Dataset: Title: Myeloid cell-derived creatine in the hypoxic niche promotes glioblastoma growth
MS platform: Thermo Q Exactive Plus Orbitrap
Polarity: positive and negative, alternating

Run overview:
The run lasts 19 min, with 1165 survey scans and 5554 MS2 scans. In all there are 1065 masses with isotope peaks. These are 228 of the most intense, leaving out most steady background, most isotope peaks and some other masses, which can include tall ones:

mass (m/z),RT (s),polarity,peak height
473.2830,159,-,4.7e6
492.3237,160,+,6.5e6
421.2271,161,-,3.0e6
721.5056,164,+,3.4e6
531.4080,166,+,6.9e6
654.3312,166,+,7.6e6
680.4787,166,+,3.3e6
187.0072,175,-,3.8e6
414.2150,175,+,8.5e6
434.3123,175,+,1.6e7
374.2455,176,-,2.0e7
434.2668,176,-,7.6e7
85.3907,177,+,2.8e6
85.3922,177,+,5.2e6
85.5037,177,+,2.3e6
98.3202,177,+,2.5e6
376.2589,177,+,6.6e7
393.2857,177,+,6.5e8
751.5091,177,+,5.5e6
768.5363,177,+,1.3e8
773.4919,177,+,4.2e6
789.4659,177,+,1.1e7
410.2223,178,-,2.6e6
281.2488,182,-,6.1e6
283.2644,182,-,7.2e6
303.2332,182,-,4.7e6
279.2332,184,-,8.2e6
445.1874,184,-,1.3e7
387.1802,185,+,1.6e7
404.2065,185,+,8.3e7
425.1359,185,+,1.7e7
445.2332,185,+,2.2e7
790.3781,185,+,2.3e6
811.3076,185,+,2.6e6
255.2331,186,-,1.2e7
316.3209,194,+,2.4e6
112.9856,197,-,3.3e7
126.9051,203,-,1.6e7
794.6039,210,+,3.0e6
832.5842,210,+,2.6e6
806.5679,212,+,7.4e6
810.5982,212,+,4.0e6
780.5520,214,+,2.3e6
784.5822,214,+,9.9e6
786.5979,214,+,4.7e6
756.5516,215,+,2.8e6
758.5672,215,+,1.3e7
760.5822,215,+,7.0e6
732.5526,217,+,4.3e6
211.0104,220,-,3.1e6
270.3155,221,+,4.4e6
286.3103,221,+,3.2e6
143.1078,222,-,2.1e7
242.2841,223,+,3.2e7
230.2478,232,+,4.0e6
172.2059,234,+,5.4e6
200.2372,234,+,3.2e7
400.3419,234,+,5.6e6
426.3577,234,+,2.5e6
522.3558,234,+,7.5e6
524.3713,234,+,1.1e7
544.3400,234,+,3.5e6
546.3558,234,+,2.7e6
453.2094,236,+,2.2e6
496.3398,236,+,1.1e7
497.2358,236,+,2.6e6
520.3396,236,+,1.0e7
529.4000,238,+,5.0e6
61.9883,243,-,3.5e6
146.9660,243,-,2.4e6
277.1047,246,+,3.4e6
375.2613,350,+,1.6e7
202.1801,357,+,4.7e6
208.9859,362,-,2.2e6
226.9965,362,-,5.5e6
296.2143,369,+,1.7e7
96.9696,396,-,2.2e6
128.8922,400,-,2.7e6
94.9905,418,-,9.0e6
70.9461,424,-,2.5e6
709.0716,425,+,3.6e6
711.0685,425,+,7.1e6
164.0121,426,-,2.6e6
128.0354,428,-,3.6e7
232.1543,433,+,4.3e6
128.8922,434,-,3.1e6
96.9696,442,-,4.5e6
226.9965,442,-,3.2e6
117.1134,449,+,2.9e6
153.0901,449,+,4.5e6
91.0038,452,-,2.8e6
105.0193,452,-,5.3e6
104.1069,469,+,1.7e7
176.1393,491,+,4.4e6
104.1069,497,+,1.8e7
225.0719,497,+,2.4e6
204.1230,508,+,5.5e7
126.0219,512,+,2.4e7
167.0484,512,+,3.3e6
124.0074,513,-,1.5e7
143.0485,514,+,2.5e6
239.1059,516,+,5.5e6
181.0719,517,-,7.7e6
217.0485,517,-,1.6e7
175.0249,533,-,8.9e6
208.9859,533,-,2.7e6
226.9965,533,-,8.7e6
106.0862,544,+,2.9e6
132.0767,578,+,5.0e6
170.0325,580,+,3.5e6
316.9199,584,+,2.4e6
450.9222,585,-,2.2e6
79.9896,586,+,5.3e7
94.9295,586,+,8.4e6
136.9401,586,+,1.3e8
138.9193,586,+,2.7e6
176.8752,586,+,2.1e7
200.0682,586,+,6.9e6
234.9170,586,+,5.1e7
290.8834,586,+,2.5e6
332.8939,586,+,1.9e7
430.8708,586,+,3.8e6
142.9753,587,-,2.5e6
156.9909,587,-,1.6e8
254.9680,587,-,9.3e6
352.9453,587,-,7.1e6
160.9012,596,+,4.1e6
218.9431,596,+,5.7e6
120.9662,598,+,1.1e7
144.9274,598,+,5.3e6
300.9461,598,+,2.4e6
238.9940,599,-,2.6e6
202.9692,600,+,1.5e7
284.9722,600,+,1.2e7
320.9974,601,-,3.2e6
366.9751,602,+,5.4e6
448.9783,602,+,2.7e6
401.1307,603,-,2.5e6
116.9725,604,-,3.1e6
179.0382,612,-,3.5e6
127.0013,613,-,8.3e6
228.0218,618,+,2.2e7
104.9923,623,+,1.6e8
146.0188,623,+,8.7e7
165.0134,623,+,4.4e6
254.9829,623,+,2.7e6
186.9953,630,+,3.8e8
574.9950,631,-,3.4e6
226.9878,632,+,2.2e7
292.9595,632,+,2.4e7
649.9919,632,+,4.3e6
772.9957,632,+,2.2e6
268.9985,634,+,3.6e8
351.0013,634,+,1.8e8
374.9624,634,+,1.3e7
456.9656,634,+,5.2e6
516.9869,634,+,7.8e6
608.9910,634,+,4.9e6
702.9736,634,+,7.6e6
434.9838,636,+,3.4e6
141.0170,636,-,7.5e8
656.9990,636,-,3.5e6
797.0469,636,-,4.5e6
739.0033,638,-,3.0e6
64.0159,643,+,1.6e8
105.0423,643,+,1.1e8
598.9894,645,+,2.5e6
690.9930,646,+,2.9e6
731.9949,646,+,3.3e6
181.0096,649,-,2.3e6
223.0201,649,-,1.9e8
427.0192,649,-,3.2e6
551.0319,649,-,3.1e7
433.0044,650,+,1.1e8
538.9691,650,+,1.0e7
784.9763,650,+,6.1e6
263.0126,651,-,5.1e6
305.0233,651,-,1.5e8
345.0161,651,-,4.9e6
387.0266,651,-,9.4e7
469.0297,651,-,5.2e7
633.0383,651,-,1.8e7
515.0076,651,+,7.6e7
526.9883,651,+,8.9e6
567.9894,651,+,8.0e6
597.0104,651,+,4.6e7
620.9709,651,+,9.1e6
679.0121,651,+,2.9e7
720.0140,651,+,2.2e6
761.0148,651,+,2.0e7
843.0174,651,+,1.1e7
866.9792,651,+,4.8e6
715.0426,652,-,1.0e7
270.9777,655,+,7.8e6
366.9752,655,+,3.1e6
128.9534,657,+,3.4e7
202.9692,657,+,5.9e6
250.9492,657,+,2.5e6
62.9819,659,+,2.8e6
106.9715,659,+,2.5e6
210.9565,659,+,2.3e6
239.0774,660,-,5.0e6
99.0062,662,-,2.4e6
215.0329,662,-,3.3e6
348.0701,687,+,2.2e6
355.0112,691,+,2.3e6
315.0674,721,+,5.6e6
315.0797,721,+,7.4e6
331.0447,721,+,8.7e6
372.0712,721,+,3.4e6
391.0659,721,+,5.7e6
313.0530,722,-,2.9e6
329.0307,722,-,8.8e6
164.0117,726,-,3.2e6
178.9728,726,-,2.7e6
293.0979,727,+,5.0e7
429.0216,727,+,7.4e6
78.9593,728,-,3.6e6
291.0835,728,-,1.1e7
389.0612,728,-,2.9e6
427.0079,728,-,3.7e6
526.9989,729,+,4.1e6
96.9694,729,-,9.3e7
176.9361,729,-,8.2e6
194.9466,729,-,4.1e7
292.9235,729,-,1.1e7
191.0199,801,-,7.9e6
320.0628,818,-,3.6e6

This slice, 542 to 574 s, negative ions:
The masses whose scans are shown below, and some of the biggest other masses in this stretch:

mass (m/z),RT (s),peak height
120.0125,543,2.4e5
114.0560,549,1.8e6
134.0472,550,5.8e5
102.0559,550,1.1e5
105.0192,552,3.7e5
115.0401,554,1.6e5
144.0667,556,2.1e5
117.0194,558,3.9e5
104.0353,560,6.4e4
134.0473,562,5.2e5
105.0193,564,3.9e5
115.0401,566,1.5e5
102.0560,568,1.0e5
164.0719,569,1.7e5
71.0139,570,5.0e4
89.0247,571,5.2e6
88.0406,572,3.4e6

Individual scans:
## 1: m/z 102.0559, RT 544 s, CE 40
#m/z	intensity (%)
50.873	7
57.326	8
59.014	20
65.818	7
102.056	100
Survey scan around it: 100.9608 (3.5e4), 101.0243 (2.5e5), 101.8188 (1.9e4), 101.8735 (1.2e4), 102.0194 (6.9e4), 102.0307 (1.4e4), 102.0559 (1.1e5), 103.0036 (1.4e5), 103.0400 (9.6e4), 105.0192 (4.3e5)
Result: Composition C4H8NO2-; not identified further. A better scan would help confirm this. The spectrum may be mixed.

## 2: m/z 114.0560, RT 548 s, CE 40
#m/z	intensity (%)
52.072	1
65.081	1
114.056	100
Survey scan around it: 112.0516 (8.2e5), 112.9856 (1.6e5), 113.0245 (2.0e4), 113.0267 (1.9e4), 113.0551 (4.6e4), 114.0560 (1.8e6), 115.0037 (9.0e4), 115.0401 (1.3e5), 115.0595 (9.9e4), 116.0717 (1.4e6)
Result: Composition C5H8NO2-; not identified further. A better scan would help confirm this.

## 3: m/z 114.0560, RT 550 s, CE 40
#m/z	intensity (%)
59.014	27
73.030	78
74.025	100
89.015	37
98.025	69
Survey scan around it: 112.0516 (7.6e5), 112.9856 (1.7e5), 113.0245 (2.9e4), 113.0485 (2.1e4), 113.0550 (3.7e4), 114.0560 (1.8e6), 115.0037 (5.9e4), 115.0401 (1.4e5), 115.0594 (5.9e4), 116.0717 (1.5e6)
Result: Likely formula C5H9NO2 ([M-H]-, ion C5H8NO2-). Estimated probability 0.90.
Peak assignments: 98.025 C4H4NO2- loss of CH4; 74.025 C2H4NO2- loss of C3H4; 73.030 C3H5O2- loss of C2H3N; 59.014 C2H3O2- loss of C3H5N
Candidates for C5H9NO2 [M-H]-, with the chance of each: N-Methyldiacetamide, CC(=O)N(C)C(C)=O: 0.07; 2-(prop-1-en-2-ylamino)acetic acid, C=C(C)NCC(=O)O: 0.07; N-hydroxy-N-prop-1-en-2-ylacetamide, C=C(C)N(O)C(C)=O: 0.03; N-(2-oxopropyl)acetamide, CC(=O)CNC(C)=O: 0.03; not listed: 0.80

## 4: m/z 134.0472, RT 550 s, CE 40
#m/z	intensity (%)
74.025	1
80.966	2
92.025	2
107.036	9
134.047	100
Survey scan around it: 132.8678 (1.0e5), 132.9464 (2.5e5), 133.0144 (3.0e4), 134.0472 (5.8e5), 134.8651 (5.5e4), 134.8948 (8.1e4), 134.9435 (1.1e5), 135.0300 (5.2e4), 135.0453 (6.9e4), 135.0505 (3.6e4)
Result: Composition C5H4N5-; not identified further. Estimated probability 1.00.
Peak assignments: 134.047 C5H4N5- precursor; 107.036 C4H3N4- loss of HCN; 92.025 C4H2N3- loss of CH2N2

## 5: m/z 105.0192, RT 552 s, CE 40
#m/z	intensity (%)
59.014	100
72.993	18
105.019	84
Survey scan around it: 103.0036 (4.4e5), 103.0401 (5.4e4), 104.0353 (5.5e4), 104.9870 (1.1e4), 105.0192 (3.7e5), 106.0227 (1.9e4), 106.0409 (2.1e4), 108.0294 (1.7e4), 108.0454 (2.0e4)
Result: Composition C3H5O4-; not identified further. Estimated probability 1.00.
Peak assignments: 105.019 C3H5O4- precursor; 72.993 C2HO3- loss of CH4O; 59.014 C2H3O2- loss of CH2O2

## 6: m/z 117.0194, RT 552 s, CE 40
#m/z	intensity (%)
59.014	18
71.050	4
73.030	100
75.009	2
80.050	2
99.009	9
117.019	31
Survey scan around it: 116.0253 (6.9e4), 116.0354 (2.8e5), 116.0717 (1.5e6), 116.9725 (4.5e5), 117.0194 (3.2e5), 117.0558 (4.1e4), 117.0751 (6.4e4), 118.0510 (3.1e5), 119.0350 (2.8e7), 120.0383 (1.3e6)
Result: Composition C4H5O4-; not identified further. Estimated probability 1.00.
Peak assignments: 117.019 C4H5O4- precursor; 99.009 C4H3O3- loss of H2O; 73.030 C3H5O2- loss of CO2; 59.014 C2H3O2- loss of C2H2O2

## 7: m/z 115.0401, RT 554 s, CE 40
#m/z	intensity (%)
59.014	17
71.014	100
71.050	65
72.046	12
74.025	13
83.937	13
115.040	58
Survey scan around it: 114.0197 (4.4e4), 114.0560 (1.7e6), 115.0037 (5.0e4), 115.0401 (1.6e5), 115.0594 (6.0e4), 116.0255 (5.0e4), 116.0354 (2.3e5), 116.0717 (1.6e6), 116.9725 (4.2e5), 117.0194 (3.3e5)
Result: Likely formula C5H8O3 ([M-H]-, ion C5H7O3-). Estimated probability 0.95.
Peak assignments: 115.040 C5H7O3- precursor; 71.050 C4H7O- loss of CO2; 71.014 C3H3O2- loss of C2H4O; 59.014 C2H3O2- loss of C3H4O
Candidates for C5H8O3 [M-H]-, with the chance of each: 5-oxopentanoate, O=CCCCC(=O)O: 0.17; not listed: 0.83

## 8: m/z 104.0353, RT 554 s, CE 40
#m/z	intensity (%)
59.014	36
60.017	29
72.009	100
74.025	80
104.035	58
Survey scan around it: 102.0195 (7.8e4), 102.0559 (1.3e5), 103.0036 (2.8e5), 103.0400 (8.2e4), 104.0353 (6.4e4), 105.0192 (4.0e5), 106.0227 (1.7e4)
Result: Tentatively SERINE, NC(CO)C(=O)O or a related isomer (C3H7NO3, [M-H]-). Estimated probability 0.62. Class: Carboxylic acids and derivatives.
Peak assignments: 104.035 C3H6NO3- precursor; 74.025 C2H4NO2- loss of CH2O; 72.009 C2H2NO2- loss of CH4O; 59.014 C2H3O2- loss of CH3NO
Candidates for C3H7NO3 [M-H]-, with the chance of each: SERINE, NC(CO)C(=O)O: 0.44; not listed: 0.56

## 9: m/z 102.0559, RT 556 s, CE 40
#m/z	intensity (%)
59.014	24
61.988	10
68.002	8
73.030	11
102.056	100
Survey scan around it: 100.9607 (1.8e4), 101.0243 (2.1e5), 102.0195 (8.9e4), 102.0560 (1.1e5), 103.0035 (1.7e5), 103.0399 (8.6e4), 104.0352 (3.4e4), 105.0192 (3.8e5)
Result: Composition C4H8NO2-; not identified further. Estimated probability 1.00.
Peak assignments: 102.056 C4H8NO2- precursor; 73.030 C3H5O2- loss of CH3N; 59.014 C2H3O2- loss of C2H5N

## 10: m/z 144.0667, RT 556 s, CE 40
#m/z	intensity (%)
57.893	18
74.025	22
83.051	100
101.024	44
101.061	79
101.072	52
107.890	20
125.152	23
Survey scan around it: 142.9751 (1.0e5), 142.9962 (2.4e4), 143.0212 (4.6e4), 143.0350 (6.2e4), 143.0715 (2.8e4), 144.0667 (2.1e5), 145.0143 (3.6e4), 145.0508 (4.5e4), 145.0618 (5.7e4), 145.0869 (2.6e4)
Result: Likely formula C6H11NO3 ([M-H]-, ion C6H10NO3-). Estimated probability 0.79.
Peak assignments: 101.061 C5H9O2- loss of HNCO; 101.024 C4H5O3- loss of C2H5N; 83.051 C5H7O- loss of CH3NO2; 74.025 C2H4NO2- loss of C4H6O

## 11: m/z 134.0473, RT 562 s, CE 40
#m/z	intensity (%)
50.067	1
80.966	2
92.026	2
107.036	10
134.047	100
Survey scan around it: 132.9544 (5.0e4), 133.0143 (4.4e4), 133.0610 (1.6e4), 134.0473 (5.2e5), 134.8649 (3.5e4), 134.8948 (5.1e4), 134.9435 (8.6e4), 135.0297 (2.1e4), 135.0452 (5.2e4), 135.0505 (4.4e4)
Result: Composition C5H4N5-; not identified further. Estimated probability 1.00.
Peak assignments: 134.047 C5H4N5- precursor; 107.036 C4H3N4- loss of HCN; 92.026 C4H2N3- loss of CH2N2

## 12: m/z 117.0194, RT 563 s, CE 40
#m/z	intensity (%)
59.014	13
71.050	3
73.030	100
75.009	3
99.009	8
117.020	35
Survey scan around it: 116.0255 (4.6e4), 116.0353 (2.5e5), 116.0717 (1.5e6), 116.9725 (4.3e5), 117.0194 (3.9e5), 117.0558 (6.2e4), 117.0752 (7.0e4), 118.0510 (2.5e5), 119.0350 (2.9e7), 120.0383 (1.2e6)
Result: Composition C4H5O4-; not identified further. Estimated probability 1.00.
Peak assignments: 117.020 C4H5O4- precursor; 99.009 C4H3O3- loss of H2O; 73.030 C3H5O2- loss of CO2; 59.014 C2H3O2- loss of C2H2O2

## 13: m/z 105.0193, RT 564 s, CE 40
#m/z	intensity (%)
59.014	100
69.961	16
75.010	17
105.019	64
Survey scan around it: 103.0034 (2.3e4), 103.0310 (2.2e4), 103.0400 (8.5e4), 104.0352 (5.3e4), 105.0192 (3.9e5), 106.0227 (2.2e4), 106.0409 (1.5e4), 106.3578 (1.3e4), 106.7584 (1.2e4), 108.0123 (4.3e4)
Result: Composition C3H5O4-; not identified further. Estimated probability 1.00.
Peak assignments: 105.019 C3H5O4- precursor; 75.010 C2H3O3- loss of CH2O; 59.014 C2H3O2- loss of CH2O2

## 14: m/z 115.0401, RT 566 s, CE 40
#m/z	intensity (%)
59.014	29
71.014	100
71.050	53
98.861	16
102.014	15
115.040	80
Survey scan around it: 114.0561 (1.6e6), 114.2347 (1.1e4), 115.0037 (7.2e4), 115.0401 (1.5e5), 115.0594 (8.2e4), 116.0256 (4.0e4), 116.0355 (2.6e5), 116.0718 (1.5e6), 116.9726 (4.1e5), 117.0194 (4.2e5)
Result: Likely formula C5H8O3 ([M-H]-, ion C5H7O3-). Estimated probability 0.90. The spectrum may be mixed.
Peak assignments: 115.040 C5H7O3- precursor; 71.050 C4H7O- loss of CO2; 71.014 C3H3O2- loss of C2H4O; 59.014 C2H3O2- loss of C3H4O
Candidates for C5H8O3 [M-H]-, with the chance of each: 4-methyloxetane-2-carboxylic acid, CC1CC(C(=O)O)O1: 0.24; Hydroxyethyl acrylate, C=CC(=O)OCCO: 0.08; 2-Oxopentanoic acid, CCCC(=O)C(=O)O: 0.04; 4-hydroxy-2-oxopentanal, CC(O)CC(=O)C=O (in silico): 0.03; 2-(3-methyloxiran-2-yl)acetic acid, CC1OC1CC(=O)O (in silico): 0.03; not listed: 0.58

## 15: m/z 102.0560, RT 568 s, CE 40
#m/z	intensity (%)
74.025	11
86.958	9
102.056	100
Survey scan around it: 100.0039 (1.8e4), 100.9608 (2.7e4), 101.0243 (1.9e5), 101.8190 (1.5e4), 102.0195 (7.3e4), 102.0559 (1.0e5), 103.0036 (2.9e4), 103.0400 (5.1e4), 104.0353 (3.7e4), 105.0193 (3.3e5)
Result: Best ion formula, uncertain: C4H8NO2-. A better scan would help confirm this. Estimated probability 0.88.
Peak assignments: 102.056 C4H8NO2- precursor; 74.025 C2H4NO2- loss of C2H4

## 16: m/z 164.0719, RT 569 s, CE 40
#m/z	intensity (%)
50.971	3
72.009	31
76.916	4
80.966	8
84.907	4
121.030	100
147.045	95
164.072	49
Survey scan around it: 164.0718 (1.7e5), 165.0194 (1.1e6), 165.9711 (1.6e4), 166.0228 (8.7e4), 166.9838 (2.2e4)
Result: [M-H]- of C9H11NO2; probably Phenylalanine, NC(Cc1ccccc1)C(=O)O or a near isomer. Estimated probability 0.88.
Peak assignments: 164.072 C9H10NO2- precursor; 147.045 C9H7O2- loss of NH3; 121.030 C7H5O2- loss of C2H5N; 72.009 C2H2NO2- loss of C7H8
Candidates for C9H11NO2 [M-H]-, with the chance of each: Phenylalanine, NC(Cc1ccccc1)C(=O)O: 0.47; not listed: 0.53

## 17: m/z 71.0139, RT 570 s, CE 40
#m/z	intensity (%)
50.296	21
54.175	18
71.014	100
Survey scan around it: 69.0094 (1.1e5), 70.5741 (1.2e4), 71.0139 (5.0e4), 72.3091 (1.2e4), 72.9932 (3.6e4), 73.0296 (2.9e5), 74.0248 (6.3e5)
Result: Composition C3H3O2-; not identified further. May be an in-source fragment.

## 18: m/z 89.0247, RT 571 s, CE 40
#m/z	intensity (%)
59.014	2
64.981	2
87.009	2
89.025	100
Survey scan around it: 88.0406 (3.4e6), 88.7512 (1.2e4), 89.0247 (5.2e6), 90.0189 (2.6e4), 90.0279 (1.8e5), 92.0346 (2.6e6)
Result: Best ion formula, uncertain: C3H5O3-.

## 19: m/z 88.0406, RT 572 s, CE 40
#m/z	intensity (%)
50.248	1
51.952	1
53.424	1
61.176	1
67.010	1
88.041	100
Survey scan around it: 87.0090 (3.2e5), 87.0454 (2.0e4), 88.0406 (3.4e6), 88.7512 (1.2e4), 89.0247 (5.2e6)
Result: Composition C3H6NO2-; not identified further. May be an in-source fragment.

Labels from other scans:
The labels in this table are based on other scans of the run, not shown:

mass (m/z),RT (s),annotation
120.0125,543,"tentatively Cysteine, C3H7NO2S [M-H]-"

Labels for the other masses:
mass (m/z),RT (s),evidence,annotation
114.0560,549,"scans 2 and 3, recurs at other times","probably C5H9NO2 [M-H]- (perhaps background, or a peak's tail)"
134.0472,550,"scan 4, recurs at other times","C5H4N5- (perhaps background, or a peak's tail)"
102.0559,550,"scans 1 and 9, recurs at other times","probably C4H8NO2- (the spectrum may be mixed) (perhaps background, or a peak's tail)"
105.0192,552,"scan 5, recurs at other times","C3H5O4- (perhaps background, or a peak's tail)"
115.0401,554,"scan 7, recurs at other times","probably C5H8O3 [M-H]- (perhaps background, or a peak's tail)"
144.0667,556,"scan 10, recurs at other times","probably C6H11NO3 [M-H]- (perhaps background, or a peak's tail)"
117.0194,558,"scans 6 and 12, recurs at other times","C4H5O4- (perhaps background, or a peak's tail)"
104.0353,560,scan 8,"tentatively SERINE or an isomer, C3H7NO3 [M-H]-"
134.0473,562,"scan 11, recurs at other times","C5H4N5- (perhaps background, or a peak's tail)"
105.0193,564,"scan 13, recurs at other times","C3H5O4- (perhaps background, or a peak's tail)"
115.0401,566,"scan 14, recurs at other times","probably C5H8O3 [M-H]- (the spectrum may be mixed) (perhaps background, or a peak's tail)"
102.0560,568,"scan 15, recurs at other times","tentatively C4H8NO2- (perhaps background, or a peak's tail)"
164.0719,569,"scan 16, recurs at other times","likely Phenylalanine or an isomer, C9H11NO2 [M-H]- (perhaps background, or a peak's tail)"
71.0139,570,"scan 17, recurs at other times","probably C3H3O2- (perhaps background, or a peak's tail)"
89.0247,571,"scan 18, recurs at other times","tentatively C3H5O3- (perhaps background, or a peak's tail)"
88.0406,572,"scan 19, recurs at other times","probably C3H6NO2- (perhaps background, or a peak's tail)"